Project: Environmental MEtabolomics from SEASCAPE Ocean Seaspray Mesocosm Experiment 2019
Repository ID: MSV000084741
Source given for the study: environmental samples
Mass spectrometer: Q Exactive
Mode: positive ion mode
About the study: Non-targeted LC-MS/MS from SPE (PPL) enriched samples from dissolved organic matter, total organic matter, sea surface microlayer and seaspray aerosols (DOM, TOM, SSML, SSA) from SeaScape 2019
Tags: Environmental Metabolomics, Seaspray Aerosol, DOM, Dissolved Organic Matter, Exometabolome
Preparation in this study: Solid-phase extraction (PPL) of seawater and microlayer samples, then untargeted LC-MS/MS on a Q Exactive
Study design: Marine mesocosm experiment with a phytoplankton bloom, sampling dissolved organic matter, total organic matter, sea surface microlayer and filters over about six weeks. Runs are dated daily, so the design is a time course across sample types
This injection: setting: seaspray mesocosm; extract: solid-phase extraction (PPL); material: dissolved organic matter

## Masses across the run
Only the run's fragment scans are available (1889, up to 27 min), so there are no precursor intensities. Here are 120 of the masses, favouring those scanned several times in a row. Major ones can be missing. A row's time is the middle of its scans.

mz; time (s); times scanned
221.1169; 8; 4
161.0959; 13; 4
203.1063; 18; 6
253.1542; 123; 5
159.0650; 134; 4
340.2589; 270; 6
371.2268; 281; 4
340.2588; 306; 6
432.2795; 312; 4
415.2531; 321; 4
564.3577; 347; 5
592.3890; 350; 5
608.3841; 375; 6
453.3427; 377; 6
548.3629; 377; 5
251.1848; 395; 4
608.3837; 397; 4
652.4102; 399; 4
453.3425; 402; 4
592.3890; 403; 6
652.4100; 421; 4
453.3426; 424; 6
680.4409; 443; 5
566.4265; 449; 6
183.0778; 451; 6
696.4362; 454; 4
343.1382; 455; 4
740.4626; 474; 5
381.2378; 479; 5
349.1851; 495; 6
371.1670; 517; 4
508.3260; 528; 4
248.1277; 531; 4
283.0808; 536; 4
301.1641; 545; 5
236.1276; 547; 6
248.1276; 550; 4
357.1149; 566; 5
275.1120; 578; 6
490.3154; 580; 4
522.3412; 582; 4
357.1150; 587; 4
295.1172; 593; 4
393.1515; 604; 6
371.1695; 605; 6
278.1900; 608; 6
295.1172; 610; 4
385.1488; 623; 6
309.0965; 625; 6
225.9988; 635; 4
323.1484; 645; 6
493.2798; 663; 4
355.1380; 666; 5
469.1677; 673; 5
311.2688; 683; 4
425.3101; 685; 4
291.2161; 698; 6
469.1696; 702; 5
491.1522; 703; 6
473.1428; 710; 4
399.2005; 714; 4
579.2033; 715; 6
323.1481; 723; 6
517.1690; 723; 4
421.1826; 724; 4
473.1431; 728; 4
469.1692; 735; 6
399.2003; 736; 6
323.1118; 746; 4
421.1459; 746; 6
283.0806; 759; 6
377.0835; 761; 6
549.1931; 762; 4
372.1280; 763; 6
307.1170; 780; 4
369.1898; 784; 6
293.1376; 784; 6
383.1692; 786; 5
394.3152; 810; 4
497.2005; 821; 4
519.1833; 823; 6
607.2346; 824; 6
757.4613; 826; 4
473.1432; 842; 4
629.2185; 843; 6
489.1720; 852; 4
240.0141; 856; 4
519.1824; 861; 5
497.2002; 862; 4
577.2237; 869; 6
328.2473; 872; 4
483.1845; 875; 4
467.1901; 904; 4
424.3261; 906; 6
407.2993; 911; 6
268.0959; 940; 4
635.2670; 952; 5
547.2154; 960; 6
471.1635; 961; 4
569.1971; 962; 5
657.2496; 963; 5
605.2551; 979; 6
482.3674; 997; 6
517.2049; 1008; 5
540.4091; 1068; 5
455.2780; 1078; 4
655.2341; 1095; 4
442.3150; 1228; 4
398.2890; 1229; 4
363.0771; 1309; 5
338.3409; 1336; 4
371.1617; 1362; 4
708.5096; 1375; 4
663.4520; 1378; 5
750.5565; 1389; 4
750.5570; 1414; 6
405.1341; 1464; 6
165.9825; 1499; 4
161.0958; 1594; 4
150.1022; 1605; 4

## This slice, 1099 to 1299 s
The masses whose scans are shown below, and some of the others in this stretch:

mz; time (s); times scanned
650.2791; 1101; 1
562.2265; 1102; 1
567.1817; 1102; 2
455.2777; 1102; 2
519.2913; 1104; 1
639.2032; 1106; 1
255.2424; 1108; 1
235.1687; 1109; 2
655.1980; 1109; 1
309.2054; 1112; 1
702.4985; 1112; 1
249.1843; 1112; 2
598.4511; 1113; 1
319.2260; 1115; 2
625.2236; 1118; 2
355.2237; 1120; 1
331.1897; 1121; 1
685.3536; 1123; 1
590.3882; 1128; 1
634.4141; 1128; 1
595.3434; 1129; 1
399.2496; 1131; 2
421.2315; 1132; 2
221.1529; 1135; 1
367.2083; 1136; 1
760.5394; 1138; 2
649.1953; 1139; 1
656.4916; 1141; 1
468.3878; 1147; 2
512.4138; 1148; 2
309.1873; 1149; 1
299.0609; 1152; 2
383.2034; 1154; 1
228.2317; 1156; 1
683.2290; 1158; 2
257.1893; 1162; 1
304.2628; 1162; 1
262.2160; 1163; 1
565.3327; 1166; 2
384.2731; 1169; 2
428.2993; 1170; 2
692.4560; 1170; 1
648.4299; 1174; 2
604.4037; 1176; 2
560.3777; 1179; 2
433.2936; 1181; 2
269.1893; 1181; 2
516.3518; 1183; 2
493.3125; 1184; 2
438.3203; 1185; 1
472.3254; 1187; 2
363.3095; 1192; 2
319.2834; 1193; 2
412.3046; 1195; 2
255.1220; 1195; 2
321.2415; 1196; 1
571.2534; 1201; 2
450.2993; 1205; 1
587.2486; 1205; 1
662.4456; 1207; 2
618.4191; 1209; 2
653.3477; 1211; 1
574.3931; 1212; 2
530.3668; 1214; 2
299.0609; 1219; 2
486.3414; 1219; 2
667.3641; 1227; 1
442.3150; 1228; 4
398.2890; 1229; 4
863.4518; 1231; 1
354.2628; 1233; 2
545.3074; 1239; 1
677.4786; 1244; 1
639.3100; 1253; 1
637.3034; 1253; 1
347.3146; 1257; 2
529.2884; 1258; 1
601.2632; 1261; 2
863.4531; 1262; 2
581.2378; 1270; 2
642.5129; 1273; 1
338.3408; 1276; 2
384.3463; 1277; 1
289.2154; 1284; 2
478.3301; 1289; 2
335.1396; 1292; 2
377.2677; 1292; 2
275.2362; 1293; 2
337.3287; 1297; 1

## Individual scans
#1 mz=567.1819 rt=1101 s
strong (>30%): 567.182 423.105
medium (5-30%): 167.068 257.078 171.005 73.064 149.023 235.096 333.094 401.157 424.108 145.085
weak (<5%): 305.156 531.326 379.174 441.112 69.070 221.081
Ion C28H32NaO11+, likely [M+Na]+ of C28H32O11; structure open. Class: Benzene and substituted derivatives.
Annotated peaks:
69.070 = C5H9+
73.064 = C4H9O+
145.085 = C7H13O3+
149.023 = C8H5O3+
167.068 = C7H12NaO3+
221.081 = C12H13O4+
235.096 = C13H15O4+
257.078 = C13H14NaO4+
333.094 = C15H18NaO7+
379.174 = C20H27O7+
401.157 = C20H26NaO7+
423.105 = C21H20NaO8+
567.182 = precursor

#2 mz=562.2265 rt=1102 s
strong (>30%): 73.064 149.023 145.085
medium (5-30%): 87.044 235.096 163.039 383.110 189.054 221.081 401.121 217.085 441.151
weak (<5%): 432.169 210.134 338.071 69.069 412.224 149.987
Comes out with scan 1, and together they fit one molecule, C28H32O11, as [M+Na]+ there and [M+NH4]+ here. So this ion is probably C28H36NO11+.
Annotated peaks:
73.064 = C4H9O+
87.044 = C4H7O2+
145.085 = C7H13O3+
149.023 = C8H5O3+
163.039 = C9H7O3+
189.054 = C11H9O3+
217.085 = C13H13O3+
221.081 = C12H13O4+
235.096 = C13H15O4+
383.110 = C21H19O7+
401.121 = C21H21O8+

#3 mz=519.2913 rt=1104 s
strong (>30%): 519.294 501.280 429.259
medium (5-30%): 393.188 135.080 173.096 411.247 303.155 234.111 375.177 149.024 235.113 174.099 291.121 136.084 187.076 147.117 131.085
Ion C27H44NaO8+, likely [M+Na]+ of C27H44O8; structure open.
Annotated peaks:
131.085 = C10H11+
135.080 = C9H11O+
147.117 = C11H15+
149.024 = C8H5O3+
173.096 = C12H13O+
291.121 = C16H19O5+
303.155 = C16H24NaO4+
375.177 = C19H28NaO6+
393.188 = C19H30NaO7+
429.259 = C24H38NaO5+ loss of C3H6O3
501.280 = C27H42NaO7+ loss of H2O
519.294 = precursor

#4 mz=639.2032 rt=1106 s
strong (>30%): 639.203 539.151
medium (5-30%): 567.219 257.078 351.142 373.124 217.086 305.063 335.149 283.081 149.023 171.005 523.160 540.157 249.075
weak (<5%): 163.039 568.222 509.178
Ion C31H36NaO13+, likely [M+Na]+ of C31H36O13; structure open.
Annotated peaks:
149.023 = C8H5O3+
163.039 = C9H7O3+
217.086 = C13H13O3+
249.075 = C13H13O5+
257.078 = C13H14NaO4+
283.081 = C13H15O7+
305.063 = C13H14NaO7+
351.142 = C18H23O7+
373.124 = C18H22NaO7+
539.151 = C26H28NaO11+
639.203 = precursor

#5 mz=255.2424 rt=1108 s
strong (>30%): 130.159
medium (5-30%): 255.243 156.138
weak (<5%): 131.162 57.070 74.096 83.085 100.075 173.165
Ion C15H31N2O+, likely [M+H]+ of C15H30N2O; structure open. Class: Organic carbonic acids and derivatives.
Chance of each structure for C15H30N2O [M+H]+:
0.32 1,1-dibutyl-3-cyclohexylurea, CCCCN(CCCC)C(=O)NC1CCCCC1
0.17 3-cyclohexyl-1,1-bis(2-methylpropyl)urea, CC(C)CN(CC(C)C)C(=O)NC1CCCCC1
0.51 not listed
Annotated peaks:
130.159 = C8H20N+
156.138 = C9H18NO+ loss of C6H13N
255.243 = precursor

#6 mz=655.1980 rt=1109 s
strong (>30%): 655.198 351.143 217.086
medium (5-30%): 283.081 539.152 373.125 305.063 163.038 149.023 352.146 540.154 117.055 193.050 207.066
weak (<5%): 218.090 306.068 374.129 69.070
Ion C31H36NaO14+, likely [M+Na]+ of C31H36O14; structure open.
Annotated peaks:
69.070 = C5H9+
117.055 = C5H9O3+
149.023 = C8H5O3+
163.038 = C9H7O3+
217.086 = C13H13O3+
283.081 = C13H15O7+
305.063 = C13H14NaO7+
351.143 = C18H23O7+
373.125 = C18H22NaO7+
655.198 = precursor

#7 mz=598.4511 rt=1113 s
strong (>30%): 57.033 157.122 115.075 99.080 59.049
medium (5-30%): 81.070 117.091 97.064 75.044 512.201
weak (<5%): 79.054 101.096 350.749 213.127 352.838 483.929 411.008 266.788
Ion C30H64NO10+, likely [M+NH4]+ of C30H60O10; structure open. Class: Organooxygen compounds.
Chance of each structure for C30H60O10 [M+NH4]+:
0.18 C=CCOCC(C)OCC(C)OCC(C)OCC(C)OCC(C)OCC(C)OCC(C)OCC(C)OCC(C)O (in silico)
0.05 C=CCOC(C)COC(C)COC(C)COC(C)COC(C)COC(C)COC(C)COC(C)COC(C)CO (in silico)
0.77 not listed
Annotated peaks:
57.033 = C3H5O+
59.049 = C3H7O+
75.044 = C3H7O2+
79.054 = C6H7+
81.070 = C6H9+
97.064 = C6H9O+
99.080 = C6H11O+
101.096 = C6H13O+
115.075 = C6H11O2+
117.091 = C6H13O2+
157.122 = C9H17O2+

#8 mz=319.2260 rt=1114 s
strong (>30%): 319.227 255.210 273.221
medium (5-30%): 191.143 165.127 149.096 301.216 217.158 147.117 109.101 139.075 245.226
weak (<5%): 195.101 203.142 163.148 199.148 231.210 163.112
Ion C20H31O3+, likely [M+H]+ of C20H30O3; structure open. Class: Prenol lipids.
Annotated peaks:
109.101 = C8H13+
139.075 = C8H11O2+
147.117 = C11H15+
149.096 = C10H13O+
163.112 = C11H15O+
163.148 = C12H19+
165.127 = C11H17O+
191.143 = C13H19O+
195.101 = C11H15O3+
199.148 = C15H19+
203.142 = C14H19O+
217.158 = C15H21O+
231.210 = C17H27+ loss of C3H4O3
245.226 = C18H29+ loss of C2H2O3
255.210 = C19H27+ loss of CH2O2 + H2O
273.221 = C19H29O+ loss of CH2O2
301.216 = C20H29O2+ loss of H2O
319.227 = precursor

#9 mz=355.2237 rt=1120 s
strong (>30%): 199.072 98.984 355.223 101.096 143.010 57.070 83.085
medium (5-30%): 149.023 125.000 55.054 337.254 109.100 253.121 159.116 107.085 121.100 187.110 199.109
Ion C16H36O6P+, likely [M+H]+ of C16H35O6P; structure open. Class: Organic phosphoric acids and derivatives.
Chance of each structure for C16H35O6P [M+H]+:
0.22 CCCCOCCOP(=O)(OCCCC)OCCOCCCC (in silico)
0.78 not listed
Annotated peaks:
55.054 = C4H7+
57.070 = C4H9+
83.085 = C6H11+
98.984 = H4O4P+
101.096 = C6H13O+
107.085 = C8H11+
109.100 = C8H13+
121.100 = C9H13+
125.000 = C2H6O4P+
143.010 = C2H8O5P+
159.116 = C12H15+
199.072 = C6H16O5P+
199.109 = C7H20O4P+
355.223 = precursor

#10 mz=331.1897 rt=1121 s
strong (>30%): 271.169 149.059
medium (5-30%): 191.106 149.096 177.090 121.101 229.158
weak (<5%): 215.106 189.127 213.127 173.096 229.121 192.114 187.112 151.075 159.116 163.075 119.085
Ion formula C20H27O4+; adduct and structure open.
Annotated peaks:
121.101 = C9H13+
149.059 = C9H9O2+
149.096 = C10H13O+
177.090 = C11H13O2+
189.127 = C13H17O+
191.106 = C12H15O2+
213.127 = C15H17O+
215.106 = C14H15O2+
229.158 = C16H21O+
271.169 = C18H23O2+ loss of C2H4O2

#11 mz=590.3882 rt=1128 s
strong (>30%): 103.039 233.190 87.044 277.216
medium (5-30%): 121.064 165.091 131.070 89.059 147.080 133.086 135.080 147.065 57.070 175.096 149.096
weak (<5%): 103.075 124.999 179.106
Ion C30H56NO10+, likely [M+NH4]+ of C30H52O10; structure open. Class: Benzene and substituted derivatives.
Chance of each structure for C30H52O10 [M+NH4]+:
0.18 CC(C)(C)CC(C)(C)c1ccc(OCCOCCOCCOCCOCCOCCOCCOCC(=O)O)cc1 (in silico)
0.07 CCCCCCCCc1ccc(OCCOCCOCCOCCOCCOCCOCCOCC(=O)O)cc1
0.75 not listed
Annotated peaks:
57.070 = C4H9+
87.044 = C4H7O2+
89.059 = C4H9O2+
103.039 = C4H7O3+
103.075 = C5H11O2+
121.064 = C8H9O+
131.070 = C6H11O3+
133.086 = C6H13O3+
135.080 = C9H11O+
147.065 = C6H11O4+
147.080 = C10H11O+
149.096 = C10H13O+
165.091 = C10H13O2+
175.096 = C8H15O4+
233.190 = C16H25O+
277.216 = C18H29O2+

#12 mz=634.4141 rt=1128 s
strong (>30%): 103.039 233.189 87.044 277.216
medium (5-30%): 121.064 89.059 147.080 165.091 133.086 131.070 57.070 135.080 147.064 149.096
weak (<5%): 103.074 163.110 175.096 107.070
Ion C32H60NO11+, likely [M+NH4]+ of C32H56O11; structure open.
Chance of each structure for C32H56O11 [M+NH4]+:
0.09 CC(C)(C)CC(C)(C)c1ccc(OCCOCCOCCOCCOCCOCCOCCOCCOCC(=O)O)cc1 (in silico)
0.06 CCCCCCCCc1ccccc1OCCOCCOCCOCCOCCOCCOCCOCCOCC(=O)O
0.03 CCCCCCCCc1ccc(OCCOCCOCCOCCOCCOCCOCCOCCOCC(=O)O)cc1
0.82 not listed
Annotated peaks:
57.070 = C4H9+
87.044 = C4H7O2+
89.059 = C4H9O2+
103.039 = C4H7O3+
103.074 = C5H11O2+
121.064 = C8H9O+
131.070 = C6H11O3+
133.086 = C6H13O3+
135.080 = C9H11O+
147.064 = C6H11O4+
147.080 = C10H11O+
149.096 = C10H13O+
163.110 = C11H15O+
165.091 = C10H13O2+
233.189 = C16H25O+
277.216 = C18H29O2+

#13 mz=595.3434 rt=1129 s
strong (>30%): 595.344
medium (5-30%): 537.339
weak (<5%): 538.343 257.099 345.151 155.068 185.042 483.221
Comes out with scan 11, and the two masses fit one molecule, C30H52O10, as [M+NH4]+ there and [M+Na]+ here. That would make the ion C30H52NaO10+.
Chance of each structure for C30H52O10 [M+Na]+:
0.34 CCCCCCCCc1ccc(OCCOCCOCCOCCOCCOCCOCCOCC(=O)O)cc1
0.10 CC(C)(C)CC(C)(C)c1ccc(OCCOCCOCCOCCOCCOCCOCCOCC(=O)O)cc1 (in silico)
0.56 not listed
Annotated peaks:
155.068 = C6H12NaO3+
185.042 = C6H10NaO5+
257.099 = C10H18NaO6+
345.151 = C14H26NaO8+
537.339 = C28H50NaO8+ loss of C2H2O2
595.344 = precursor

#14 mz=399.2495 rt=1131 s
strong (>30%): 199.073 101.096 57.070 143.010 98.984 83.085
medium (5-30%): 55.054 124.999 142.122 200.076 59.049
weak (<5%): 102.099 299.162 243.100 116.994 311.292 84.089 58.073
[M+H]+, C18H39O7P, CCCCOCCOP(=O)(OCCOCCCC)OCCOCCCC, Tri(butoxyethyl)phosphate [level 2].
Annotated peaks:
55.054 = C4H7+
57.070 = C4H9+
59.049 = C3H7O+
83.085 = C6H11+
98.984 = H4O4P+
101.096 = C6H13O+
124.999 = C2H6O4P+
143.010 = C2H8O5P+
199.073 = C6H16O5P+
299.162 = C12H28O6P+

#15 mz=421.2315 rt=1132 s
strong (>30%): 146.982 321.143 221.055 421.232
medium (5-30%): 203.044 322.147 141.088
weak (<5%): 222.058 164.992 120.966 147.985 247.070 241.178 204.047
Appears at about the same time as scan 14, and together they fit one molecule, C18H39O7P, as [M+H]+ there and [M+Na]+ here. So this ion is probably C18H39NaO7P+.
Chance of each structure for C18H39O7P [M+Na]+:
0.17 Tri(butoxyethyl)phosphate, CCCCOCCOP(=O)(OCCOCCCC)OCCOCCCC
0.83 not listed
Annotated peaks:
141.088 = C6H14NaO2+
146.982 = C2H5NaO4P+
203.044 = C6H13NaO4P+
221.055 = C6H15NaO5P+
321.143 = C12H27NaO6P+
421.232 = precursor

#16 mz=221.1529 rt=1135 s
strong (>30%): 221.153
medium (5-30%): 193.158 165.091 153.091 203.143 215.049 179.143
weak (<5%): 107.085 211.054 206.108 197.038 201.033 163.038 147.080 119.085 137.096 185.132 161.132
Ion formula C14H21O2+; adduct and structure open.
Annotated peaks:
107.085 = C8H11+
119.085 = C9H11+
137.096 = C9H13O+ loss of C5H8O
147.080 = C10H11O+ loss of C4H10O
153.091 = C9H13O2+ loss of C5H8
161.132 = C12H17+ loss of C2H4O2
165.091 = C10H13O2+ loss of C4H8
179.143 = C12H19O+ loss of C2H2O
185.132 = C14H17+ loss of 2 H2O
193.158 = C13H21O+ loss of CO
203.143 = C14H19O+ loss of H2O
221.153 = precursor

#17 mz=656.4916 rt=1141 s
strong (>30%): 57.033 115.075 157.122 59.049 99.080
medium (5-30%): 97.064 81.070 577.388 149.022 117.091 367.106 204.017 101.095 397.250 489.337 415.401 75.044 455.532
Ion C33H70NO11+, likely [M+NH4]+ of C33H66O11; structure open. Class: Organooxygen compounds.
Chance of each structure for C33H66O11 [M+NH4]+:
0.10 C=CCOCC(C)OCC(C)OCC(C)OCC(C)OCC(C)OCC(C)OCC(C)OCC(C)OCC(C)OCC(C)O (in silico)
0.08 C=CCOC(C)COC(C)COC(C)COC(C)COC(C)COC(C)COC(C)COC(C)COC(C)COC(C)CO (in silico)
0.03 CCC(C)(C)C(=O)OCC(C)OCC(C)OCC(C)OCC(C)OCC(C)OCC(C)OCC(C)OCC(C)OCC(C)O
0.03 C=CCOCCCOCCCOCCCOCCCOCCCOCCCOCCCOCCCOCCCOCC(C)O
0.76 not listed
Annotated peaks:
57.033 = C3H5O+
59.049 = C3H7O+
75.044 = C3H7O2+
81.070 = C6H9+
97.064 = C6H9O+
99.080 = C6H11O+
101.095 = C6H13O+
115.075 = C6H11O2+
117.091 = C6H13O2+
149.022 = C8H5O3+
157.122 = C9H17O2+

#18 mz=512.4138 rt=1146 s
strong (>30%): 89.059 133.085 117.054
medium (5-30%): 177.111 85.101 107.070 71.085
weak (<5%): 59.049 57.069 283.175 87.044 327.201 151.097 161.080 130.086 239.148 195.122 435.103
Ion C26H58NO8+, likely [M+NH4]+ of C26H54O8; structure open. Class: Organooxygen compounds.
Chance of each structure for C26H54O8 [M+NH4]+:
0.32 Dodecylheptaglycol, CCCCCCCCCCCCOCCOCCOCCOCCOCCOCCOCCO
0.04 CCCCCCCCCCC(C)OCCOCCOCCOCCOCCOCCOCCO (in silico)
0.64 not listed
Annotated peaks:
71.085 = C5H11+
85.101 = C6H13+
89.059 = C4H9O2+
107.070 = C4H11O3+
117.054 = C5H9O3+
133.085 = C6H13O3+
177.111 = C8H17O4+

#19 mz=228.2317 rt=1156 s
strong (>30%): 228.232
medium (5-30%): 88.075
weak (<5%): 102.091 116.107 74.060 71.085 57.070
Tetradecanamide, CCCCCCCCCCCCCC(N)=O or a close isomer (C14H29NO, [M+H]+). Class: Fatty Acyls.
Annotated peaks:
57.070 = C4H9+
71.085 = C5H11+
74.060 = C3H8NO+
88.075 = C4H10NO+
102.091 = C5H12NO+
116.107 = C6H14NO+
228.232 = precursor

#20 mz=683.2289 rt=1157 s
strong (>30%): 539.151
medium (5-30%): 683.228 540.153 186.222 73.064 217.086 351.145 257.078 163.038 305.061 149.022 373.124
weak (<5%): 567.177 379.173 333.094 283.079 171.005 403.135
Ion C33H40NaO14+, likely [M+Na]+ of C33H40O14; structure open.
Annotated peaks:
73.064 = C4H9O+
149.022 = C8H5O3+
163.038 = C9H7O3+
217.086 = C13H13O3+
257.078 = C13H14NaO4+
373.124 = C18H22NaO7+
379.173 = C18H28NaO7+
539.151 = C26H28NaO11+
683.228 = precursor

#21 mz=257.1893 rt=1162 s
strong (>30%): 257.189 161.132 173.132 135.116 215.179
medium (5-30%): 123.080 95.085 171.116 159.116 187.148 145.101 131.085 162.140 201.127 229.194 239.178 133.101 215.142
Ion formula C18H25O+; adduct and structure open.
Annotated peaks:
95.085 = C7H11+
123.080 = C8H11O+
131.085 = C10H11+
133.101 = C10H13+
135.116 = C10H15+
145.101 = C11H13+
159.116 = C12H15+ loss of C6H10O
161.132 = C12H17+ loss of C6H8O
162.140 = C12H18+•
171.116 = C13H15+ loss of C5H10O
173.132 = C13H17+ loss of C5H8O
187.148 = C14H19+ loss of C4H6O
201.127 = C14H17O+ loss of C4H8
215.142 = C15H19O+ loss of C3H6
215.179 = C16H23+ loss of C2H2O
229.194 = C17H25+ loss of CO
239.178 = C18H23+ loss of H2O
257.189 = precursor

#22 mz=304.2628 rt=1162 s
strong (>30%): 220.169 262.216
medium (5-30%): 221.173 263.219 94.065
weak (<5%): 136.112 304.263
Ion C20H34NO+, likely [M+H]+ of C20H33NO; structure open. Class: Benzene and substituted derivatives.
Chance of each structure for C20H33NO [M+H]+:
0.16 CCCCCCCC(=O)Nc1c(C(C)C)cccc1C(C)C (in silico)
0.84 not listed
Annotated peaks:
94.065 = C6H8N+
136.112 = C9H14N+
220.169 = C14H22NO+ loss of C6H12
262.216 = C17H28NO+ loss of C3H6
304.263 = precursor

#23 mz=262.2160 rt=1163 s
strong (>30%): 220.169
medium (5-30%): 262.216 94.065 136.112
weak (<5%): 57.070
Ion C17H28NO+, likely [M+H]+ of C17H27NO; structure open.
Chance of each structure for C17H27NO [M+H]+:
0.34 N-(4-propan-2-ylphenyl)octanamide, CCCCCCCC(=O)Nc1ccc(C(C)C)cc1
0.05 N-(2-propan-2-ylphenyl)octanamide, CCCCCCCC(=O)Nc1ccccc1C(C)C
0.61 not listed
Annotated peaks:
94.065 = C6H8N+
136.112 = C9H14N+
220.169 = C14H22NO+ loss of C3H6
262.216 = precursor

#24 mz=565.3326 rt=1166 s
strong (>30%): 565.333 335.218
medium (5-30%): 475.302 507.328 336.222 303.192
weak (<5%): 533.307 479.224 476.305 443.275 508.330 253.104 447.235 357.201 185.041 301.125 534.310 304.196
Ion C29H50NaO9+, likely [M+Na]+ of C29H50O9; structure open.
Annotated peaks:
253.104 = C11H18NaO5+
303.192 = C17H28NaO3+
335.218 = C18H32NaO4+
443.275 = C25H40NaO5+
447.235 = C23H36NaO7+
475.302 = C26H44NaO6+ loss of C3H6O3
479.224 = C23H36NaO9+ loss of C6H14
507.328 = C27H48NaO7+ loss of C2H2O2
533.307 = C28H46NaO8+ loss of CH4O
565.333 = precursor

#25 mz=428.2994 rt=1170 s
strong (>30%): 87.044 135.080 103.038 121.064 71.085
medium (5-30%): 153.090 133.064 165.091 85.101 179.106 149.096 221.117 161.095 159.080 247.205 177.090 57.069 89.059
Ion formula C23H42NO6+; adduct and structure open.
Annotated peaks:
57.069 = C4H9+
71.085 = C5H11+
85.101 = C6H13+
87.044 = C4H7O2+
103.038 = C4H7O3+
121.064 = C8H9O+
133.064 = C9H9O+
135.080 = C9H11O+
149.096 = C10H13O+
153.090 = C9H13O2+
159.080 = C11H11O+
161.095 = C11H13O+
165.091 = C10H13O2+
177.090 = C11H13O2+
179.106 = C11H15O2+
221.117 = C13H17O3+
247.205 = C17H27O+

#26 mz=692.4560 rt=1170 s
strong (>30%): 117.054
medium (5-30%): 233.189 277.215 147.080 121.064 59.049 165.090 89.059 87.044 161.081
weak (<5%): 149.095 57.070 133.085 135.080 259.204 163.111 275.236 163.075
Ion C35H66NO12+, likely [M+NH4]+ of C35H62O12; structure open. Class: Benzene and substituted derivatives.
Chance of each structure for C35H62O12 [M+NH4]+:
0.20 COC(=O)COCCOCCOCCOCCOCCOCCOCCOCCOCCOc1ccc(C(C)(C)CC(C)(C)C)cc1 (in silico)
0.06 CCCCCCCCc1ccc(OCCOCCOCCOCCOCCOCCOCCOCCOCCOCC(=O)OC)cc1
0.74 not listed
Annotated peaks:
57.070 = C4H9+
59.049 = C3H7O+
87.044 = C4H7O2+
89.059 = C4H9O2+
117.054 = C5H9O3+
121.064 = C8H9O+
147.080 = C10H11O+
149.095 = C10H13O+
161.081 = C7H13O4+
165.090 = C10H13O2+
233.189 = C16H25O+
277.215 = C18H29O2+

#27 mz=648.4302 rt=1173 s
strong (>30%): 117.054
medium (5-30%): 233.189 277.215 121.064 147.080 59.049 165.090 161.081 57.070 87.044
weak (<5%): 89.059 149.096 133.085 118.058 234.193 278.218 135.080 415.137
Ion C33H62NO11+, likely [M+NH4]+ of C33H58O11; structure open.
Chance of each structure for C33H58O11 [M+NH4]+:
0.19 COC(=O)COCCOCCOCCOCCOCCOCCOCCOCCOc1ccc(C(C)(C)CC(C)(C)C)cc1 (in silico)
0.04 CCCCCCCCc1ccc(OCCOCCOCCOCCOCCOCCOCCOCCOCC(=O)OC)cc1
0.77 not listed
Annotated peaks:
57.070 = C4H9+
59.049 = C3H7O+
87.044 = C4H7O2+
89.059 = C4H9O2+
117.054 = C5H9O3+
121.064 = C8H9O+
147.080 = C10H11O+
161.081 = C7H13O4+
165.090 = C10H13O2+
233.189 = C16H25O+
277.215 = C18H29O2+

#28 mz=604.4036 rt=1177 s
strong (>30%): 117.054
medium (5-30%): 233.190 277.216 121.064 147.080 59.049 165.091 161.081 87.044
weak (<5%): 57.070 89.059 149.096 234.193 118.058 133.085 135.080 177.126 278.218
Ion C31H58NO10+, likely [M+NH4]+ of C31H54O10; structure open. Class: Benzene and substituted derivatives.
Chance of each structure for C31H54O10 [M+NH4]+:
0.17 COC(=O)COCCOCCOCCOCCOCCOCCOCCOc1ccc(C(C)(C)CC(C)(C)C)cc1 (in silico)
0.10 CCCCCCCCc1ccc(OCCOCCOCCOCCOCCOCCOCCOCC(=O)OC)cc1
0.73 not listed
Annotated peaks:
57.070 = C4H9+
59.049 = C3H7O+
87.044 = C4H7O2+
117.054 = C5H9O3+
121.064 = C8H9O+
147.080 = C10H11O+
161.081 = C7H13O4+
165.091 = C10H13O2+
233.190 = C16H25O+
277.216 = C18H29O2+

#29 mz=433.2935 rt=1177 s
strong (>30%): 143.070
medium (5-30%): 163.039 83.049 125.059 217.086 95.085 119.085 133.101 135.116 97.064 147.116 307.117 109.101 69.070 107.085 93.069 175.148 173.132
Ion formula probably C26H41O5+.
Annotated peaks:
69.070 = C5H9+
83.049 = C5H7O+
93.069 = C7H9+
95.085 = C7H11+
97.064 = C6H9O+
107.085 = C8H11+
109.101 = C8H13+
119.085 = C9H11+
125.059 = C7H9O2+
133.101 = C10H13+
135.116 = C10H15+
143.070 = C7H11O3+
147.116 = C11H15+
163.039 = C9H7O3+
173.132 = C13H17+
175.148 = C13H19+
217.086 = C13H13O3+

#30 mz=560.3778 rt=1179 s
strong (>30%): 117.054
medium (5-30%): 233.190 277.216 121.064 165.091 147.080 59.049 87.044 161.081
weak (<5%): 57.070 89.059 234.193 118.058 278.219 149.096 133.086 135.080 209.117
Ion C29H54NO9+, likely [M+NH4]+ of C29H50O9; structure open. Class: Benzene and substituted derivatives.
Chance of each structure for C29H50O9 [M+NH4]+:
0.22 COC(=O)COCCOCCOCCOCCOCCOCCOc1ccc(C(C)(C)CC(C)(C)C)cc1 (in silico)
0.04 CCCCCCCCc1ccc(OCCOCCOCCOCCOCCOCCOCC(=O)OC)cc1
0.74 not listed
Annotated peaks:
57.070 = C4H9+
59.049 = C3H7O+
87.044 = C4H7O2+
117.054 = C5H9O3+
121.064 = C8H9O+
147.080 = C10H11O+
161.081 = C7H13O4+
165.091 = C10H13O2+
233.190 = C16H25O+
277.216 = C18H29O2+

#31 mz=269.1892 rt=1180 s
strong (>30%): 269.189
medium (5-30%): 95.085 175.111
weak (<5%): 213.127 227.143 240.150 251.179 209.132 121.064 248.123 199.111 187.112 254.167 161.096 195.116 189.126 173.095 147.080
Ion formula C19H25O+; adduct and structure open.
Annotated peaks:
95.085 = C7H11+
121.064 = C8H9O+
147.080 = C10H11O+
161.096 = C11H13O+
173.095 = C12H13O+ loss of C7H12
175.111 = C12H15O+ loss of C7H10
187.112 = C13H15O+ loss of C6H10
189.126 = C13H17O+ loss of C6H8
195.116 = C15H15+ loss of C4H10O
199.111 = C14H15O+ loss of C5H10
209.132 = C16H17+ loss of C3H8O
213.127 = C15H17O+ loss of C4H8
227.143 = C16H19O+ loss of C3H6
240.150 = C17H20O+•
251.179 = C19H23+ loss of H2O
269.189 = precursor

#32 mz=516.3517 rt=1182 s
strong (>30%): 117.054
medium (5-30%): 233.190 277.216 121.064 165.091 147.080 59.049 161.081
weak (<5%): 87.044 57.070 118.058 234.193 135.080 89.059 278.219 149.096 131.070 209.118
Ion C27H50NO8+, likely [M+NH4]+ of C27H46O8; structure open. Class: Benzene and substituted derivatives.
Chance of each structure for C27H46O8 [M+NH4]+:
0.23 COC(=O)COCCOCCOCCOCCOCCOc1ccc(C(C)(C)CC(C)(C)C)cc1 (in silico)
0.77 not listed
Annotated peaks:
57.070 = C4H9+
59.049 = C3H7O+
87.044 = C4H7O2+
117.054 = C5H9O3+
121.064 = C8H9O+
147.080 = C10H11O+
161.081 = C7H13O4+
165.091 = C10H13O2+
233.190 = C16H25O+
277.216 = C18H29O2+

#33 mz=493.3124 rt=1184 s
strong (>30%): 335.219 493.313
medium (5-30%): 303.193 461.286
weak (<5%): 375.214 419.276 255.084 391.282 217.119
Ion C26H46NaO7+, likely [M+Na]+ of C26H46O7; structure open.
Annotated peaks:
303.193 = C17H28NaO3+
335.219 = C18H32NaO4+
461.286 = C25H42NaO6+ loss of CH4O
493.313 = precursor

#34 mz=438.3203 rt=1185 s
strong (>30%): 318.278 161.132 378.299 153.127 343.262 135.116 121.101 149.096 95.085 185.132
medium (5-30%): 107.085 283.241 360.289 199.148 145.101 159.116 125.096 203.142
Ion formula C25H44NO5+; adduct and structure open.
Annotated peaks:
95.085 = C7H11+
107.085 = C8H11+
121.101 = C9H13+
125.096 = C8H13O+
135.116 = C10H15+
145.101 = C11H13+
149.096 = C10H13O+
153.127 = C10H17O+
159.116 = C12H15+
161.132 = C12H17+
185.132 = C14H17+
199.148 = C15H19+
203.142 = C14H19O+
318.278 = C21H36NO+
343.262 = C23H35O2+
360.289 = C23H38NO2+ loss of C2H6O3
378.299 = C23H40NO3+ loss of C2H4O2

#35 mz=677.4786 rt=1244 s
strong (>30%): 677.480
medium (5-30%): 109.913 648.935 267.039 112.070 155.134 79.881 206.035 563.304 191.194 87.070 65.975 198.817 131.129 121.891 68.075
Ion formula probably C34H70NaO11+. Another ion of the same compound would help confirm this.

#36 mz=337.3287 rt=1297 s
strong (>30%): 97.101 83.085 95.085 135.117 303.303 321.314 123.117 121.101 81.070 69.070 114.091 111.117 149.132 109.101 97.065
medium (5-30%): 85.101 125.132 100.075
Tentatively the lipid FA 22:2 amide (C22H41NO, [M+H]+). What was isolated is the M+1 isotope of that ion.

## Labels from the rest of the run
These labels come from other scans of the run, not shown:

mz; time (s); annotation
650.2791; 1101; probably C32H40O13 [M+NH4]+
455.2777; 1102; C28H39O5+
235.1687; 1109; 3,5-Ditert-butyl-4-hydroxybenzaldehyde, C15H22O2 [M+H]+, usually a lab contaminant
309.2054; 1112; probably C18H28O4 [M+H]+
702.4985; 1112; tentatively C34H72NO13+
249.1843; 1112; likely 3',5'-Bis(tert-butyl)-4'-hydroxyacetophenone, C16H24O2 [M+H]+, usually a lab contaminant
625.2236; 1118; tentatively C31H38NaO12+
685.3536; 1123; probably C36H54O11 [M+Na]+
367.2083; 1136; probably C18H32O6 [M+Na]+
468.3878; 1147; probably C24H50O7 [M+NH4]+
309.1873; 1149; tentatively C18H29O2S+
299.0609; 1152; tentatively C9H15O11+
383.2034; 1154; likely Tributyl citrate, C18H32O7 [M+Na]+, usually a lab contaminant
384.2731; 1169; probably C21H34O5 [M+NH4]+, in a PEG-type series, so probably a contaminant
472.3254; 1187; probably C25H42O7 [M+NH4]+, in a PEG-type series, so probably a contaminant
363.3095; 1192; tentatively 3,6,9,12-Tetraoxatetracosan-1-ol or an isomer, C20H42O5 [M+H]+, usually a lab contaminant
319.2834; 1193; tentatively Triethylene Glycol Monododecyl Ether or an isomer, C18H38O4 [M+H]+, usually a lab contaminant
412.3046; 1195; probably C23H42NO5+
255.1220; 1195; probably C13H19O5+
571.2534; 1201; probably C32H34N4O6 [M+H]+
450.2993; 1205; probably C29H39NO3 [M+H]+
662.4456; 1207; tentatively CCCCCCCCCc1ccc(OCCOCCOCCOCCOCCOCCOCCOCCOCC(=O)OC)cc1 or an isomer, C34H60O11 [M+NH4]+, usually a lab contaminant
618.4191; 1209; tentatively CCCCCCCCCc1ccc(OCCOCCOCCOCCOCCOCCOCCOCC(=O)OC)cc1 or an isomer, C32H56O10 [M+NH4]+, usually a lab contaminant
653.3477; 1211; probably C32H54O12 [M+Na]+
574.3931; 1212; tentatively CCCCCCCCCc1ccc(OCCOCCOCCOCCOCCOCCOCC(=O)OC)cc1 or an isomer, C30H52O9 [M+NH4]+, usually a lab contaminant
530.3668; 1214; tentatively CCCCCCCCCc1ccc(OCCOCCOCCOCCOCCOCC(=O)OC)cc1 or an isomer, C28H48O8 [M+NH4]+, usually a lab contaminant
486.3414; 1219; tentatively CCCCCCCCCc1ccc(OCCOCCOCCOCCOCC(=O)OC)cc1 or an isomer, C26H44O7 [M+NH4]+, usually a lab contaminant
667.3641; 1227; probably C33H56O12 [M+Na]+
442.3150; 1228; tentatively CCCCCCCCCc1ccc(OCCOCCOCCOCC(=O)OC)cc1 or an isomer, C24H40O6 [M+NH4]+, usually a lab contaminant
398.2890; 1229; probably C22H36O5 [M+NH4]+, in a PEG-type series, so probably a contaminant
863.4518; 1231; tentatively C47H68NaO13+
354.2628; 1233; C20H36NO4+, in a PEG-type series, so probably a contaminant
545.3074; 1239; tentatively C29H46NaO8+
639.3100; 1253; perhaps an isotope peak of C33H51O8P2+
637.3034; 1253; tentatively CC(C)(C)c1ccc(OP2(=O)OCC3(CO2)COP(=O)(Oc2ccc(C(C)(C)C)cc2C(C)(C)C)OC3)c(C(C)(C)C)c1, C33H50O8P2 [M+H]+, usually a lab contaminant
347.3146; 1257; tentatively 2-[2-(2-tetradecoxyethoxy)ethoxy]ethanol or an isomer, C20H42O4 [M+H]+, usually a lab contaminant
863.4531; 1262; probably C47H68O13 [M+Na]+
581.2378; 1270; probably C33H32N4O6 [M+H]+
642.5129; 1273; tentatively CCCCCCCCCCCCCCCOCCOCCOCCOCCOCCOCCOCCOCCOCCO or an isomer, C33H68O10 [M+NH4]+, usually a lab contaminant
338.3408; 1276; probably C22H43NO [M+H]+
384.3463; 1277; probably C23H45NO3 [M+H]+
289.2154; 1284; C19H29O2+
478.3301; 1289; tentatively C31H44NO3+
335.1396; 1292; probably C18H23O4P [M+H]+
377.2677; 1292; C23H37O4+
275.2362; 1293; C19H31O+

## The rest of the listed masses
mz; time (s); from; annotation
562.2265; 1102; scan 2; probably C28H32O11 [M+NH4]+
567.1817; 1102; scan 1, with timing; probably [M+Na]+ of the molecule that gives 562.2265 (C28H32O11)
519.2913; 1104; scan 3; probably C27H44O8 [M+Na]+
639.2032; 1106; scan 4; probably C31H36O13 [M+Na]+
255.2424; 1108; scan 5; probably C15H30N2O [M+H]+
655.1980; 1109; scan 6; probably C31H36O14 [M+Na]+
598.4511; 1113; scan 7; probably C30H60O10 [M+NH4]+
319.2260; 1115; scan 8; probably C20H30O3 [M+H]+
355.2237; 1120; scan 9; probably C16H35O6P [M+H]+
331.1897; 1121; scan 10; C20H27O4+
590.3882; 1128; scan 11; probably C30H52O10 [M+NH4]+
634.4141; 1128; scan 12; probably C32H56O11 [M+NH4]+
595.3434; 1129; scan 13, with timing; probably [M+Na]+ of the molecule that gives 590.3882 (C30H52O10)
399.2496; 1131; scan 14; putatively Tri(butoxyethyl)phosphate, C18H39O7P [M+H]+, usually a lab contaminant
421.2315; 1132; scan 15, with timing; probably [M+Na]+ of the molecule that gives 399.2496 (putatively Tri(butoxyethyl)phosphate), usually a lab contaminant
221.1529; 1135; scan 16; C14H21O2+
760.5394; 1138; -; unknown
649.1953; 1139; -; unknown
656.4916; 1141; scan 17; probably C33H66O11 [M+NH4]+
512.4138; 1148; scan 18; probably C26H54O8 [M+NH4]+
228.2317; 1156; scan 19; Tetradecanamide or an isomer, C14H29NO [M+H]+, usually a lab contaminant
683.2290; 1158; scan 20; probably C33H40O14 [M+Na]+
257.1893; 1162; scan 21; C18H25O+
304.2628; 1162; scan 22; probably C20H33NO [M+H]+
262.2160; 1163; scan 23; probably C17H27NO [M+H]+
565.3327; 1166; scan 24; probably C29H50O9 [M+Na]+
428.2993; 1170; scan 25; C23H42NO6+, in a PEG-type series, so probably a contaminant
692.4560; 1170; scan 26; probably C35H62O12 [M+NH4]+, in a PEG-type series, so probably a contaminant
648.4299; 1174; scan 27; probably C33H58O11 [M+NH4]+, in a PEG-type series, so probably a contaminant
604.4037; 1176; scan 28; probably C31H54O10 [M+NH4]+, in a PEG-type series, so probably a contaminant
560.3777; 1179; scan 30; probably C29H50O9 [M+NH4]+, in a PEG-type series, so probably a contaminant
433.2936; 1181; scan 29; tentatively C26H41O5+
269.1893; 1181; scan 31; C19H25O+
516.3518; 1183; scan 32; probably C27H46O8 [M+NH4]+, in a PEG-type series, so probably a contaminant
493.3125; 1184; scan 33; probably C26H46O7 [M+Na]+
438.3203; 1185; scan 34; C25H44NO5+
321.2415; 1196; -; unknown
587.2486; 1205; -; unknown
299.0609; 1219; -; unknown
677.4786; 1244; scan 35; tentatively C34H70NaO11+
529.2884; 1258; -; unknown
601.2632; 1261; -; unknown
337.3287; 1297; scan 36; perhaps an isotope peak of C22H42NO+

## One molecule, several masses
- At 1102 s, 2 masses probably come from one molecule, C28H32O11: 562.2265 [M+NH4]+ and 567.1817 [M+Na]+.
- At 1128 s, 2 masses probably come from one molecule, C30H52O10: 590.3882 [M+NH4]+ and 595.3434 [M+Na]+.
- At 1131 s, 2 masses probably come from one molecule, putatively Tri(butoxyethyl)phosphate (C18H39O7P), usually a lab contaminant: 399.2496 [M+H]+ and 421.2315 [M+Na]+.